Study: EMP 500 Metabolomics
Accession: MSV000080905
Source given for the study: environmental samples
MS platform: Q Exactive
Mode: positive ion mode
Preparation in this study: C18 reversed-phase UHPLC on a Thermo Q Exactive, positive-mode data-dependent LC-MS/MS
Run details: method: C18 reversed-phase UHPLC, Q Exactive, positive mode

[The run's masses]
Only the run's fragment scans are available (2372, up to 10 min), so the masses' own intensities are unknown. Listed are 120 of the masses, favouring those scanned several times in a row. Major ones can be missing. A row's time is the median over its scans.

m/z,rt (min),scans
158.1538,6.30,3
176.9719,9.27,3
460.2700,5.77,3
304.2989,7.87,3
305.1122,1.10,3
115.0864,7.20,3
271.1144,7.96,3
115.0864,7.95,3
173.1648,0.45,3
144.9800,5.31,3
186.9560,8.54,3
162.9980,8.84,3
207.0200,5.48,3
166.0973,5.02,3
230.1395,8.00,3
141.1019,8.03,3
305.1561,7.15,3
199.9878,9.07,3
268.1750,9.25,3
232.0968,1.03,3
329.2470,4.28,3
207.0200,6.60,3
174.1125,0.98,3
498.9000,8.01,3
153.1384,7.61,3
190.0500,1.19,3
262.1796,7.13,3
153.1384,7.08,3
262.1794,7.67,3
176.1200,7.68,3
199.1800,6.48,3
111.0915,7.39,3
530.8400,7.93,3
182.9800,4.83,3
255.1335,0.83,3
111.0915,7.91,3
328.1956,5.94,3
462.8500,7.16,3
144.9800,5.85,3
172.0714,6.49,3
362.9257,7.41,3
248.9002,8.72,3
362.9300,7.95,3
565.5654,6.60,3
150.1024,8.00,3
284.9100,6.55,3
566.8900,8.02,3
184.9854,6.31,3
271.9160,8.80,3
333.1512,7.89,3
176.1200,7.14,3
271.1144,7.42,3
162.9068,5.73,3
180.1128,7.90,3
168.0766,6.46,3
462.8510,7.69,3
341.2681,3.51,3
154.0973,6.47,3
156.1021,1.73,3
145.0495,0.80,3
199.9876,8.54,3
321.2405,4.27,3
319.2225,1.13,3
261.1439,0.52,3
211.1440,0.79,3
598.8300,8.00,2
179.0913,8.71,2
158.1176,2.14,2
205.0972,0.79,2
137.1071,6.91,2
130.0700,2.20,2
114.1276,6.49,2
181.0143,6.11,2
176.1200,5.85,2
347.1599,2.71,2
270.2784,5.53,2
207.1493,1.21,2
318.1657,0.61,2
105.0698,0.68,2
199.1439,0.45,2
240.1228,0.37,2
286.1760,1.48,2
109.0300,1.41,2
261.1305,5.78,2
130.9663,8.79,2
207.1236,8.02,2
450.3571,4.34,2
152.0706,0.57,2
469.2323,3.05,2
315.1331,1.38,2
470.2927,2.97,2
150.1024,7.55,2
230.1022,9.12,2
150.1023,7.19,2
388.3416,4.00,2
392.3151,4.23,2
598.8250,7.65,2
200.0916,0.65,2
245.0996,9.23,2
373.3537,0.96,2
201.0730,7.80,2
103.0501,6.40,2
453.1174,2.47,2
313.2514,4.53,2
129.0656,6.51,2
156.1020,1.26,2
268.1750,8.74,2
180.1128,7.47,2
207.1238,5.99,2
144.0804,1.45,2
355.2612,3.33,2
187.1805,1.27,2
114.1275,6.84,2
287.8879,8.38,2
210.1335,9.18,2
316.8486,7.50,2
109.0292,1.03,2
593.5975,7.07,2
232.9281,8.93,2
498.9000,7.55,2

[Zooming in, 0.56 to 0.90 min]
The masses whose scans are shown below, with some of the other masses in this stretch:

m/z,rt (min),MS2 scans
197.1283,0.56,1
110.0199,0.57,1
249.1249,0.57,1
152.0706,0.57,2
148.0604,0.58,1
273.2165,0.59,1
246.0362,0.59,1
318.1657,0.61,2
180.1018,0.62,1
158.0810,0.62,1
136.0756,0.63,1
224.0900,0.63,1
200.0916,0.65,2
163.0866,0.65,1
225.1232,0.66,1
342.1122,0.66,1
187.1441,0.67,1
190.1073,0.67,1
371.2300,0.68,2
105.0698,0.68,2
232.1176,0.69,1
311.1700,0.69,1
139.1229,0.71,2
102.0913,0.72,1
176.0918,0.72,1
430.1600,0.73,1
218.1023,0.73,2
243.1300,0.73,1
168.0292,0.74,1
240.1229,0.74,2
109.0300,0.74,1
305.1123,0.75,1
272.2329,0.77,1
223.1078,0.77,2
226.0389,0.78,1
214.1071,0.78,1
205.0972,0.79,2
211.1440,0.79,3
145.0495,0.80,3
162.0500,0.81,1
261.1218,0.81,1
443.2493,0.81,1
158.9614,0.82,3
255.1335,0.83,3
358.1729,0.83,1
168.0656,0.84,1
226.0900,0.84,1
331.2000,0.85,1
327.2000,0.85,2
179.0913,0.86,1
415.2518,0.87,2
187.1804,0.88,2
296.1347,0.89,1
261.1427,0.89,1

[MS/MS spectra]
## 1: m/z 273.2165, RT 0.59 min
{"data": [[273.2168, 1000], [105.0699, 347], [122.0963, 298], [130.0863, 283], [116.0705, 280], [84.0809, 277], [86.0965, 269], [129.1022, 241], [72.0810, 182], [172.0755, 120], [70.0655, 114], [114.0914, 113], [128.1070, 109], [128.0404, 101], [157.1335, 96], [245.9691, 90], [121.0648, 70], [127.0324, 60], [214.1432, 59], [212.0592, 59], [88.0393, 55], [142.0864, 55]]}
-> Composition C14H29N2O3+; not identified further. (p = 0.95). Class: Carboxylic acids and derivatives. A better scan would help confirm this.
Annotated peaks: 70.0655 C4H8N+; 72.0810 C4H10N+; 84.0809 C5H10N+; 86.0965 C5H12N+; 88.0393 C3H6NO2+; 105.0699 C8H9+; 114.0914 C6H12NO+; 116.0705 C5H10NO2+; 121.0648 C8H9O+; 122.0963 C8H12N+; 128.1070 C7H14NO+; 129.1022 C6H13N2O+; 130.0863 C6H12NO2+; 142.0864 C7H12NO2+; 157.1335 C8H17N2O+; 214.1432 C11H20NO3+ (loss of C3H9N); 273.2168 precursor

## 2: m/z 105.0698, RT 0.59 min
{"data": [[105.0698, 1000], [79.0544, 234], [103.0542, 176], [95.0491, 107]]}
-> Composition C8H9+; not identified further.

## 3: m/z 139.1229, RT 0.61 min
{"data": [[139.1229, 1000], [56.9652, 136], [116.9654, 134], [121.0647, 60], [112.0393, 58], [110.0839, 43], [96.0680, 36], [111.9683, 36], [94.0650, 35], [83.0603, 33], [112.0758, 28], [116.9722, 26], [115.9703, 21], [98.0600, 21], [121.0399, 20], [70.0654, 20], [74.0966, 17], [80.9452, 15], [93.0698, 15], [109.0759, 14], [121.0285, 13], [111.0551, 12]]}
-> Ion formula probably C8H15N2+.

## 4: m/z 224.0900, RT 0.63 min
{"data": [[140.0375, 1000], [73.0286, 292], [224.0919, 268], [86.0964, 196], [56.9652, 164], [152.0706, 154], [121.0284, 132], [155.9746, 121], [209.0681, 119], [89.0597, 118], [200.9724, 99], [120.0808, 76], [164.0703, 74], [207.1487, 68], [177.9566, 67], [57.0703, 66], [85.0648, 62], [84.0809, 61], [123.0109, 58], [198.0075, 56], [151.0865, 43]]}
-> Ion formula probably C11H14NO4+. A better scan would help confirm this.

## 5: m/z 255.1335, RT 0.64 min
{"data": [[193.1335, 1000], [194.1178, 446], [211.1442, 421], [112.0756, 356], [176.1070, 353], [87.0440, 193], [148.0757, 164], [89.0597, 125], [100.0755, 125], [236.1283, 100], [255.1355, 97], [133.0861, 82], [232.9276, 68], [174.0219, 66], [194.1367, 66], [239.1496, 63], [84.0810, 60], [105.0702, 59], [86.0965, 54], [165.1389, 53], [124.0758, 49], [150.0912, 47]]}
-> Ion formula probably C12H19N2O4+. This ion alone may not settle the call. (p = 0.89).
Annotated peaks: 84.0810 C5H10N+; 86.0965 C5H12N+; 87.0440 C4H7O2+; 89.0597 C4H9O2+; 100.0755 C5H10NO+; 105.0702 C8H9+; 112.0756 C6H10NO+; 124.0758 C7H10NO+; 133.0861 C6H13O3+; 148.0757 C9H10NO+; 150.0912 C9H12NO+; 165.1389 C10H17N2+ (loss of C2H2O4); 176.1070 C11H14NO+ (loss of CH5NO3); 193.1335 C11H17N2O+ (loss of CH2O3); 194.1178 C11H16NO2+ (loss of CH3NO2); 211.1442 C11H19N2O2+ (loss of CO2); 255.1355 precursor

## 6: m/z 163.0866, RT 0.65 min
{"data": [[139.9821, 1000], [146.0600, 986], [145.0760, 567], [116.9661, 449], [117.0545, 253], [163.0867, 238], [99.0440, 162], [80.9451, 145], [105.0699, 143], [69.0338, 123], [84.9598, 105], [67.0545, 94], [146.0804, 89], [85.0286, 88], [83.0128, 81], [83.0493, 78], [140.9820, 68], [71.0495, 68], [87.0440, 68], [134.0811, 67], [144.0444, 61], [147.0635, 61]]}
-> Ion formula probably C9H11N2O+. This spectrum alone may not be enough to confirm it.

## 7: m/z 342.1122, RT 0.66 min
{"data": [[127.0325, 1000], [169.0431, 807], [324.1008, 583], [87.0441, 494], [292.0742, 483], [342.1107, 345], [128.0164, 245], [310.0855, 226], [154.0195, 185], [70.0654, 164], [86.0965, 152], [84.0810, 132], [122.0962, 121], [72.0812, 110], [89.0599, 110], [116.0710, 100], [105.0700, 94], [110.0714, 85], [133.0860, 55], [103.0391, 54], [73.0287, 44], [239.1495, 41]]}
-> Precursor loses H2O to 324.1008, CH4O to 310.0855. Fragments with one fitting formula: 122.0962 C8H12N+, 116.0710 C5H10NO2+, 105.0700 C8H9+, 103.0391 C4H7O3+, 89.0599 C4H9O2+, 87.0441 C4H7O2+, 86.0965 C5H12N+, 84.0810 C5H10N+, 72.0812 C4H10N+, 70.0654 C4H8N+. Often a marker: 86.0965 (leucine or isoleucine immonium), 70.0654 (proline immonium); isomers are possible. Candidate ion formulas, none certain: C14H20N3O5S+ 0.26.

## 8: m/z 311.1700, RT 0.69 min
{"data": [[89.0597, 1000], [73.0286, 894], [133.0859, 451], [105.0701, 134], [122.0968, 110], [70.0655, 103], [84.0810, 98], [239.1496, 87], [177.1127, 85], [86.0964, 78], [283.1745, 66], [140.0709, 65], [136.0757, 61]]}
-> Fragments with one fitting formula: 140.0709 C7H10NO2+, 122.0968 C8H12N+, 105.0701 C8H9+, 89.0597 C4H9O2+, 86.0964 C5H12N+, 84.0810 C5H10N+, 73.0286 C3H5O2+, 70.0655 C4H8N+. Often a marker: 89.0597 (polyethylene glycol unit); isomers are possible. Candidate ion formulas, none certain: C14H23N4O4+ 0.14.

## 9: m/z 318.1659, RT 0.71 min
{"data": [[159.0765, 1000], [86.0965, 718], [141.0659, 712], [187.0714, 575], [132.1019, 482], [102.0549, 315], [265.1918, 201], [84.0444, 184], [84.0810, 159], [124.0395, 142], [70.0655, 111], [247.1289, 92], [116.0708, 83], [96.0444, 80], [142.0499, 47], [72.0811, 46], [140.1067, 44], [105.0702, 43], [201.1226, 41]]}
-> Tentatively Gly-Glu-Leu, CC(C)CC(NC(=O)C(CCC(=O)O)NC(=O)CN)C(=O)O or a related isomer (C13H23N3O6, [M+H]+). (p = 0.51). Class: Carboxylic acids and derivatives.
Annotated peaks: 70.0655 C4H8N+; 72.0811 C4H10N+; 84.0444 C4H6NO+; 84.0810 C5H10N+; 86.0965 C5H12N+; 96.0444 C5H6NO+; 102.0549 C4H8NO2+; 105.0702 C8H9+; 116.0708 C5H10NO2+; 124.0395 C6H6NO2+; 132.1019 C6H14NO2+; 140.1067 C8H14NO+; 141.0659 C6H9N2O2+; 142.0499 C6H8NO3+; 159.0765 C6H11N2O3+; 187.0714 C7H11N2O4+; 201.1226 C9H17N2O3+; 247.1289 C10H19N2O5+ (loss of C3H5NO)
Candidates for C13H23N3O6 [M+H]+, with the chance of each: Gly-Glu-Leu, CC(C)CC(NC(=O)C(CCC(=O)O)NC(=O)CN)C(=O)O: 33%; Gly-Glu-Ile, CCC(C)C(NC(=O)C(CCC(=O)O)NC(=O)CN)C(=O)O: 9%; other: 58%

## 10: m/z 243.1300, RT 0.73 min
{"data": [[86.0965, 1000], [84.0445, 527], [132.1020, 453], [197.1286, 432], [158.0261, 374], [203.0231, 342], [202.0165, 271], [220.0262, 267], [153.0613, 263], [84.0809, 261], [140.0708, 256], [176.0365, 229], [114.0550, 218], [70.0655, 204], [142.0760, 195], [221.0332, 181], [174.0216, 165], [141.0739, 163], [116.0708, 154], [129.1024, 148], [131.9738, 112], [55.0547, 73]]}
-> Fragments with one fitting formula: 116.0708 C5H10NO2+, 86.0965 C5H12N+, 84.0809 C5H10N+, 70.0655 C4H8N+. Often a marker: 86.0965 (leucine or isoleucine immonium), 84.0809 (lysine or pipecolate immonium), 70.0655 (proline immonium); isomers are possible.

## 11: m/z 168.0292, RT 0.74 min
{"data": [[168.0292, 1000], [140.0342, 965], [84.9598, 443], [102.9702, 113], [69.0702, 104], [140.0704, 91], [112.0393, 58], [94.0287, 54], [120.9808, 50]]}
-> Tentatively 2,6-Pyridinedicarboxylic acid, O=C(O)c1cccc(C(=O)O)n1 or a related isomer (C7H5NO4, [M+H]+). (p = 0.54). Class: Pyridines and derivatives.
Annotated peaks: 94.0287 C5H4NO+ (loss of C2H2O3); 112.0393 C5H6NO2+ (loss of C2O2); 140.0342 C6H6NO3+ (loss of CO); 168.0292 precursor
Candidates for C7H5NO4 [M+H]+, with the chance of each: 2,6-Pyridinedicarboxylic acid, O=C(O)c1cccc(C(=O)O)n1: 48%; Lutidinic acid, O=C(O)c1ccnc(C(=O)O)c1: 6%; 6-formyl-4-oxo-1H-pyridine-2-carboxylic acid, O=Cc1cc(=O)cc(C(=O)O)[nH]1: 3%; 6-formyl-5-hydroxypyridine-2-carboxylic acid, O=Cc1nc(C(=O)O)ccc1O: 3%; other: 40%

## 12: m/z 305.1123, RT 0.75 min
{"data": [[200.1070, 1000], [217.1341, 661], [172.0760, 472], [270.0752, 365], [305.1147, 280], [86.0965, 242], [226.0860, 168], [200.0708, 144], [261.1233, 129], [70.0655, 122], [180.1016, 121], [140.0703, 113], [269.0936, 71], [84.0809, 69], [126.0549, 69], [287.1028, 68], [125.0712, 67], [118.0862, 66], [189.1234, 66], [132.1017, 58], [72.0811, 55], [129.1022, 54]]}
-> Ion formula probably C15H17N2O5+. (p = 0.59).
Annotated peaks: 70.0655 C4H8N+; 72.0811 C4H10N+; 84.0809 C5H10N+; 86.0965 C5H12N+; 118.0862 C5H12NO2+; 125.0712 C6H9N2O+; 126.0549 C6H8NO2+; 140.0703 C7H10NO2+; 172.0760 C11H10NO+; 180.1016 C10H14NO2+; 200.0708 C12H10NO2+; 200.1070 C13H14NO+; 217.1341 C13H17N2O+ (loss of C2O4); 226.0860 C14H12NO2+ (loss of CH5NO3); 261.1233 C14H17N2O3+ (loss of CO2); 269.0936 C15H13N2O3+ (loss of 2 H2O); 270.0752 C15H12NO4+ (loss of H2O + NH3); 287.1028 C15H15N2O4+ (loss of H2O); 305.1147 precursor

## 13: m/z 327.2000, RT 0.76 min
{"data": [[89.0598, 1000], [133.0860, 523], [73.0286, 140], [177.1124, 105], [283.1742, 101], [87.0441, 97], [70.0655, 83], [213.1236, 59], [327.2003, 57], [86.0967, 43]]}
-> [M+H]+ of C14H30O8, probably heptaethylene glycol, OCCOCCOCCOCCOCCOCCOCCO. (p = 0.73).
Annotated peaks: 73.0286 C3H5O2+; 87.0441 C4H7O2+; 89.0598 C4H9O2+ (piece *CCOCCO); 133.0860 C6H13O3+ (piece *CCOCCOCCO); 177.1124 C8H17O4+ (piece *CCOCCOCCOCCO); 283.1742 C12H27O7+ (loss of C2H4O); 327.2003 precursor
Candidates for C14H30O8 [M+H]+, with the chance of each: heptaethylene glycol, OCCOCCOCCOCCOCCOCCOCCO: 73%; other: 27%

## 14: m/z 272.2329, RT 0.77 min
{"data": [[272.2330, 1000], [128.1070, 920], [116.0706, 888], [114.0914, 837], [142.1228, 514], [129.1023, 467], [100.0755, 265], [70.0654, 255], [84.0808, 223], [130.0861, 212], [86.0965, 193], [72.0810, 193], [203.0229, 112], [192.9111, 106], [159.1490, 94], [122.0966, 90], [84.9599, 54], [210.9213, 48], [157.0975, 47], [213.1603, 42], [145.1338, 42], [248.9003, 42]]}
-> Ion formula probably C14H30N3O2+. A better scan would help confirm this. (p = 0.76).
Annotated peaks: 70.0654 C4H8N+; 72.0810 C4H10N+; 84.0808 C5H10N+; 86.0965 C5H12N+; 100.0755 C5H10NO+; 114.0914 C6H12NO+; 116.0706 C5H10NO2+; 122.0966 C8H12N+; 128.1070 C7H14NO+; 129.1023 C6H13N2O+; 130.0861 C6H12NO2+; 142.1228 C8H16NO+; 145.1338 C7H17N2O+; 157.0975 C7H13N2O2+; 159.1490 C8H19N2O+; 213.1603 C11H21N2O2+ (loss of C3H9N); 272.2330 precursor

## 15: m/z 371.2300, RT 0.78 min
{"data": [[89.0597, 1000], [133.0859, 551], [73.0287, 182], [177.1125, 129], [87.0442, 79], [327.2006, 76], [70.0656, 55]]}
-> Likely Octaethylene glycol, OCCOCCOCCOCCOCCOCCOCCOCCO or a close isomer (C16H34O9, [M+H]+). (p = 0.77).
Annotated peaks: 73.0287 C3H5O2+; 87.0442 C4H7O2+; 89.0597 C4H9O2+; 133.0859 C6H13O3+; 177.1125 C8H17O4+; 327.2006 C14H31O8+ (loss of C2H4O)
Candidates for C16H34O9 [M+H]+, with the chance of each: Octaethylene glycol, OCCOCCOCCOCCOCCOCCOCCOCCO: 46%; other: 54%

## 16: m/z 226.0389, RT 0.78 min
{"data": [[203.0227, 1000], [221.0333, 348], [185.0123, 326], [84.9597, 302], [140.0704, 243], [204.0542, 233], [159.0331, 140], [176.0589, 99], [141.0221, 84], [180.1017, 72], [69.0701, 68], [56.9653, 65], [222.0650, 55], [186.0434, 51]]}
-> Reads as metal adduct ion. (p = 0.80)

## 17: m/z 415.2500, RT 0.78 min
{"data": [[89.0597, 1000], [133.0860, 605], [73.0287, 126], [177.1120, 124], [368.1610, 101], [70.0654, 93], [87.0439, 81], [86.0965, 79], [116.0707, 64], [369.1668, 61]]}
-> Fragments with one fitting formula: 116.0707 C5H10NO2+, 89.0597 C4H9O2+, 87.0439 C4H7O2+, 86.0965 C5H12N+, 73.0287 C3H5O2+, 70.0654 C4H8N+. Often a marker: 89.0597 (polyethylene glycol unit); isomers are possible.

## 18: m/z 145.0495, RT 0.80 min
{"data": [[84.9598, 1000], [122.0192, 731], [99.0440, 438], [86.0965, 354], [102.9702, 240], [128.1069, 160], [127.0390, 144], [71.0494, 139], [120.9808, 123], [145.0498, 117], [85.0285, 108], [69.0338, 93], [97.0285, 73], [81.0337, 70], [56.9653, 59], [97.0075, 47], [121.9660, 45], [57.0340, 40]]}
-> Precursor loses H2O to 127.0390, CH2O2 to 99.0440, C2H4O2 to 85.0285, C2H2O3 to 71.0494. Fragments with one fitting formula: 85.0285 C4H5O2+, 81.0337 C5H5O+, 71.0494 C4H7O+, 69.0338 C4H5O+.

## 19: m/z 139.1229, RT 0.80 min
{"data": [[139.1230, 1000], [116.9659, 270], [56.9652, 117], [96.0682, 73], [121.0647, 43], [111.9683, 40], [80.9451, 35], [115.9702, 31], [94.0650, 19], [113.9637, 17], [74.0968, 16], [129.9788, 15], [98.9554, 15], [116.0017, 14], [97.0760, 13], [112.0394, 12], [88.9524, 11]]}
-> Composition C8H15N2+; not identified further. A better scan would help confirm this.

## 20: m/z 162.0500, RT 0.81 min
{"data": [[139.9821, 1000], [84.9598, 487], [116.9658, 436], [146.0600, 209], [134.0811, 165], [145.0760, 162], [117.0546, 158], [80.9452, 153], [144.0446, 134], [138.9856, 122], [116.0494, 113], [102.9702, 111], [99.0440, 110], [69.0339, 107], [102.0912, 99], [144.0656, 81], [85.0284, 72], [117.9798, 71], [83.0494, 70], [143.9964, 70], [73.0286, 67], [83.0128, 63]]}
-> Not annotated.

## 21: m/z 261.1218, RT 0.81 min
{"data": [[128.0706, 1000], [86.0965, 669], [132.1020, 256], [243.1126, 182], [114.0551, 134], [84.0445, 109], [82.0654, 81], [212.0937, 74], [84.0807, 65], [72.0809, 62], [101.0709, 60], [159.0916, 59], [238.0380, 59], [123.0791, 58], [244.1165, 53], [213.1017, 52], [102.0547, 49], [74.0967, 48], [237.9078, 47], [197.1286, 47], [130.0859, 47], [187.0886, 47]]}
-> Precursor loses H2O to 243.1126. Candidate ion formulas, none certain: C14H17N2O3+ 0.80. Under C14H17N2O3+: peaks explained: 243.1126 C14H15N2O2+, 213.1017 C13H13N2O+, 159.0916 C10H11N2+, 130.0859 C6H12NO2+, 128.0706 C6H10NO2+, 114.0551 C5H8NO2+, 102.0547 C4H8NO2+, 101.0709 C4H9N2O+, 86.0965 C5H12N+, 84.0807 C5H10N+, 84.0445 C4H6NO+, 82.0654 C5H8N+, 74.0967 C4H12N+, 72.0809 C4H10N+.

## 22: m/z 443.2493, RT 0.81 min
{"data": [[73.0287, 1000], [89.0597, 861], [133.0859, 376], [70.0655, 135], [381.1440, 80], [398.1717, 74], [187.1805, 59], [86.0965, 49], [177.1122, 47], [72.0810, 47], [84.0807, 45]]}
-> Fragments with one fitting formula: 89.0597 C4H9O2+, 73.0287 C3H5O2+, 70.0655 C4H8N+. Often a marker: 89.0597 (polyethylene glycol unit); isomers are possible. Candidate ion formulas, none certain: C20H35N4O7+ 0.12.

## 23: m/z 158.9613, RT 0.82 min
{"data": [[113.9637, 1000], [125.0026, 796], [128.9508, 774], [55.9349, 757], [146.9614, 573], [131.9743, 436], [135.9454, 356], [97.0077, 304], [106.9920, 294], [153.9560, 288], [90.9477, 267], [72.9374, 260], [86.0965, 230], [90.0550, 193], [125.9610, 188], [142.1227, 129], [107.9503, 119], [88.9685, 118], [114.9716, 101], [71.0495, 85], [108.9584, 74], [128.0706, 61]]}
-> Reads as salt cluster ion. (p = 0.80)

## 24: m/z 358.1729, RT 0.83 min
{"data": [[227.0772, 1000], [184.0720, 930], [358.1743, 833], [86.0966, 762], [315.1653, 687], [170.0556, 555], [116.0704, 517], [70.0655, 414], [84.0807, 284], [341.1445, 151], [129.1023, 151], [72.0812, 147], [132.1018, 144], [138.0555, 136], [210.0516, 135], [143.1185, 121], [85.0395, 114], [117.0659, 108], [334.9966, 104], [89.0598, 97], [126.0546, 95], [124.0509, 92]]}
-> Fragments with one fitting formula: 170.0556 C6H8N3O3+, 143.1185 C7H15N2O+, 138.0555 C7H8NO2+, 116.0704 C5H10NO2+, 89.0598 C4H9O2+, 86.0966 C5H12N+, 85.0395 C3H5N2O+, 84.0807 C5H10N+, 72.0812 C4H10N+, 70.0655 C4H8N+. Often a marker: 84.0807 (lysine or pipecolate immonium), 70.0655 (proline immonium); isomers are possible.

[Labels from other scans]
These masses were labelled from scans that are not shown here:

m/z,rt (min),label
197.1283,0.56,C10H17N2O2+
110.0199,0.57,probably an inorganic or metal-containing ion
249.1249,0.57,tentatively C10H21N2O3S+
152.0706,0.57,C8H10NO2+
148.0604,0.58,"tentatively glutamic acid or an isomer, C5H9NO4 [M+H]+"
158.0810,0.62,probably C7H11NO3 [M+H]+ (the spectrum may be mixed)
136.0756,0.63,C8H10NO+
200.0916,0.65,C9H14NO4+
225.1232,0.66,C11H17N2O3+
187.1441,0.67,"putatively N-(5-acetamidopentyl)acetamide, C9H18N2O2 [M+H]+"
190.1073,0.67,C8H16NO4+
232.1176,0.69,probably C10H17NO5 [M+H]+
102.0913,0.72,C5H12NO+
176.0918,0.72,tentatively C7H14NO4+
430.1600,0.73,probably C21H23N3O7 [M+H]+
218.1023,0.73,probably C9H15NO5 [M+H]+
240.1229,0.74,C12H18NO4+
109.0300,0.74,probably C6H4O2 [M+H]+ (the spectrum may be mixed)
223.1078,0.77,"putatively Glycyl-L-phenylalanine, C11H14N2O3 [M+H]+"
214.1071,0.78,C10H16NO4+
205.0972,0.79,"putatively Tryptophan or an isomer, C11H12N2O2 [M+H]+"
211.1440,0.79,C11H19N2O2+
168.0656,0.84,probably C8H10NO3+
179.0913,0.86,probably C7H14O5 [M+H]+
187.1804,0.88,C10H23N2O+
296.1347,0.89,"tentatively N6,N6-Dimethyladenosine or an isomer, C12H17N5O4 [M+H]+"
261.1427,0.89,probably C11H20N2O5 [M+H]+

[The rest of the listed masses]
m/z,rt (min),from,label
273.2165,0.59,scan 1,probably C14H29N2O3+
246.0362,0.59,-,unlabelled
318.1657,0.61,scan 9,"tentatively Gly-Glu-Leu or an isomer, C13H23N3O6 [M+H]+"
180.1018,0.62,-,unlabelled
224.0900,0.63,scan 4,tentatively C11H14NO4+
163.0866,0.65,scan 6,tentatively C9H11N2O+
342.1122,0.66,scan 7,unlabelled
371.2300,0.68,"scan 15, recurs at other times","likely Octaethylene glycol or an isomer, C16H34O9 [M+H]+, usually a lab contaminant (perhaps background, or a peak's tail)"
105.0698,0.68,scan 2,probably C8H9+
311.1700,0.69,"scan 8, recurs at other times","unlabelled (perhaps background, or a peak's tail)"
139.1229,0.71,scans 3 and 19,tentatively C8H15N2+
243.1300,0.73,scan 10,unlabelled
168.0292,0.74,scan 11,"tentatively 2,6-Pyridinedicarboxylic acid or an isomer, C7H5NO4 [M+H]+"
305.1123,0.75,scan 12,tentatively C15H17N2O5+
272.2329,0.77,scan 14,tentatively C14H30N3O2+
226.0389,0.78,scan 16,probably a metal adduct ion
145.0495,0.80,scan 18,unlabelled
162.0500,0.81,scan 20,unlabelled
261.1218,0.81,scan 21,unlabelled
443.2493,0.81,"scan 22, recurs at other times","unlabelled (perhaps background, or a peak's tail)"
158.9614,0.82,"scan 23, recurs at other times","probably a salt cluster ion (perhaps background, or a peak's tail)"
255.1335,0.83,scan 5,tentatively C12H19N2O4+
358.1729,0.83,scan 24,unlabelled
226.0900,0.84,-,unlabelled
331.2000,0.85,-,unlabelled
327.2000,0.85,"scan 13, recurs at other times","likely heptaethylene glycol, C14H30O8 [M+H]+, usually a lab contaminant (perhaps background, or a peak's tail)"
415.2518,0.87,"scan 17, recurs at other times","unlabelled (perhaps background, or a peak's tail)"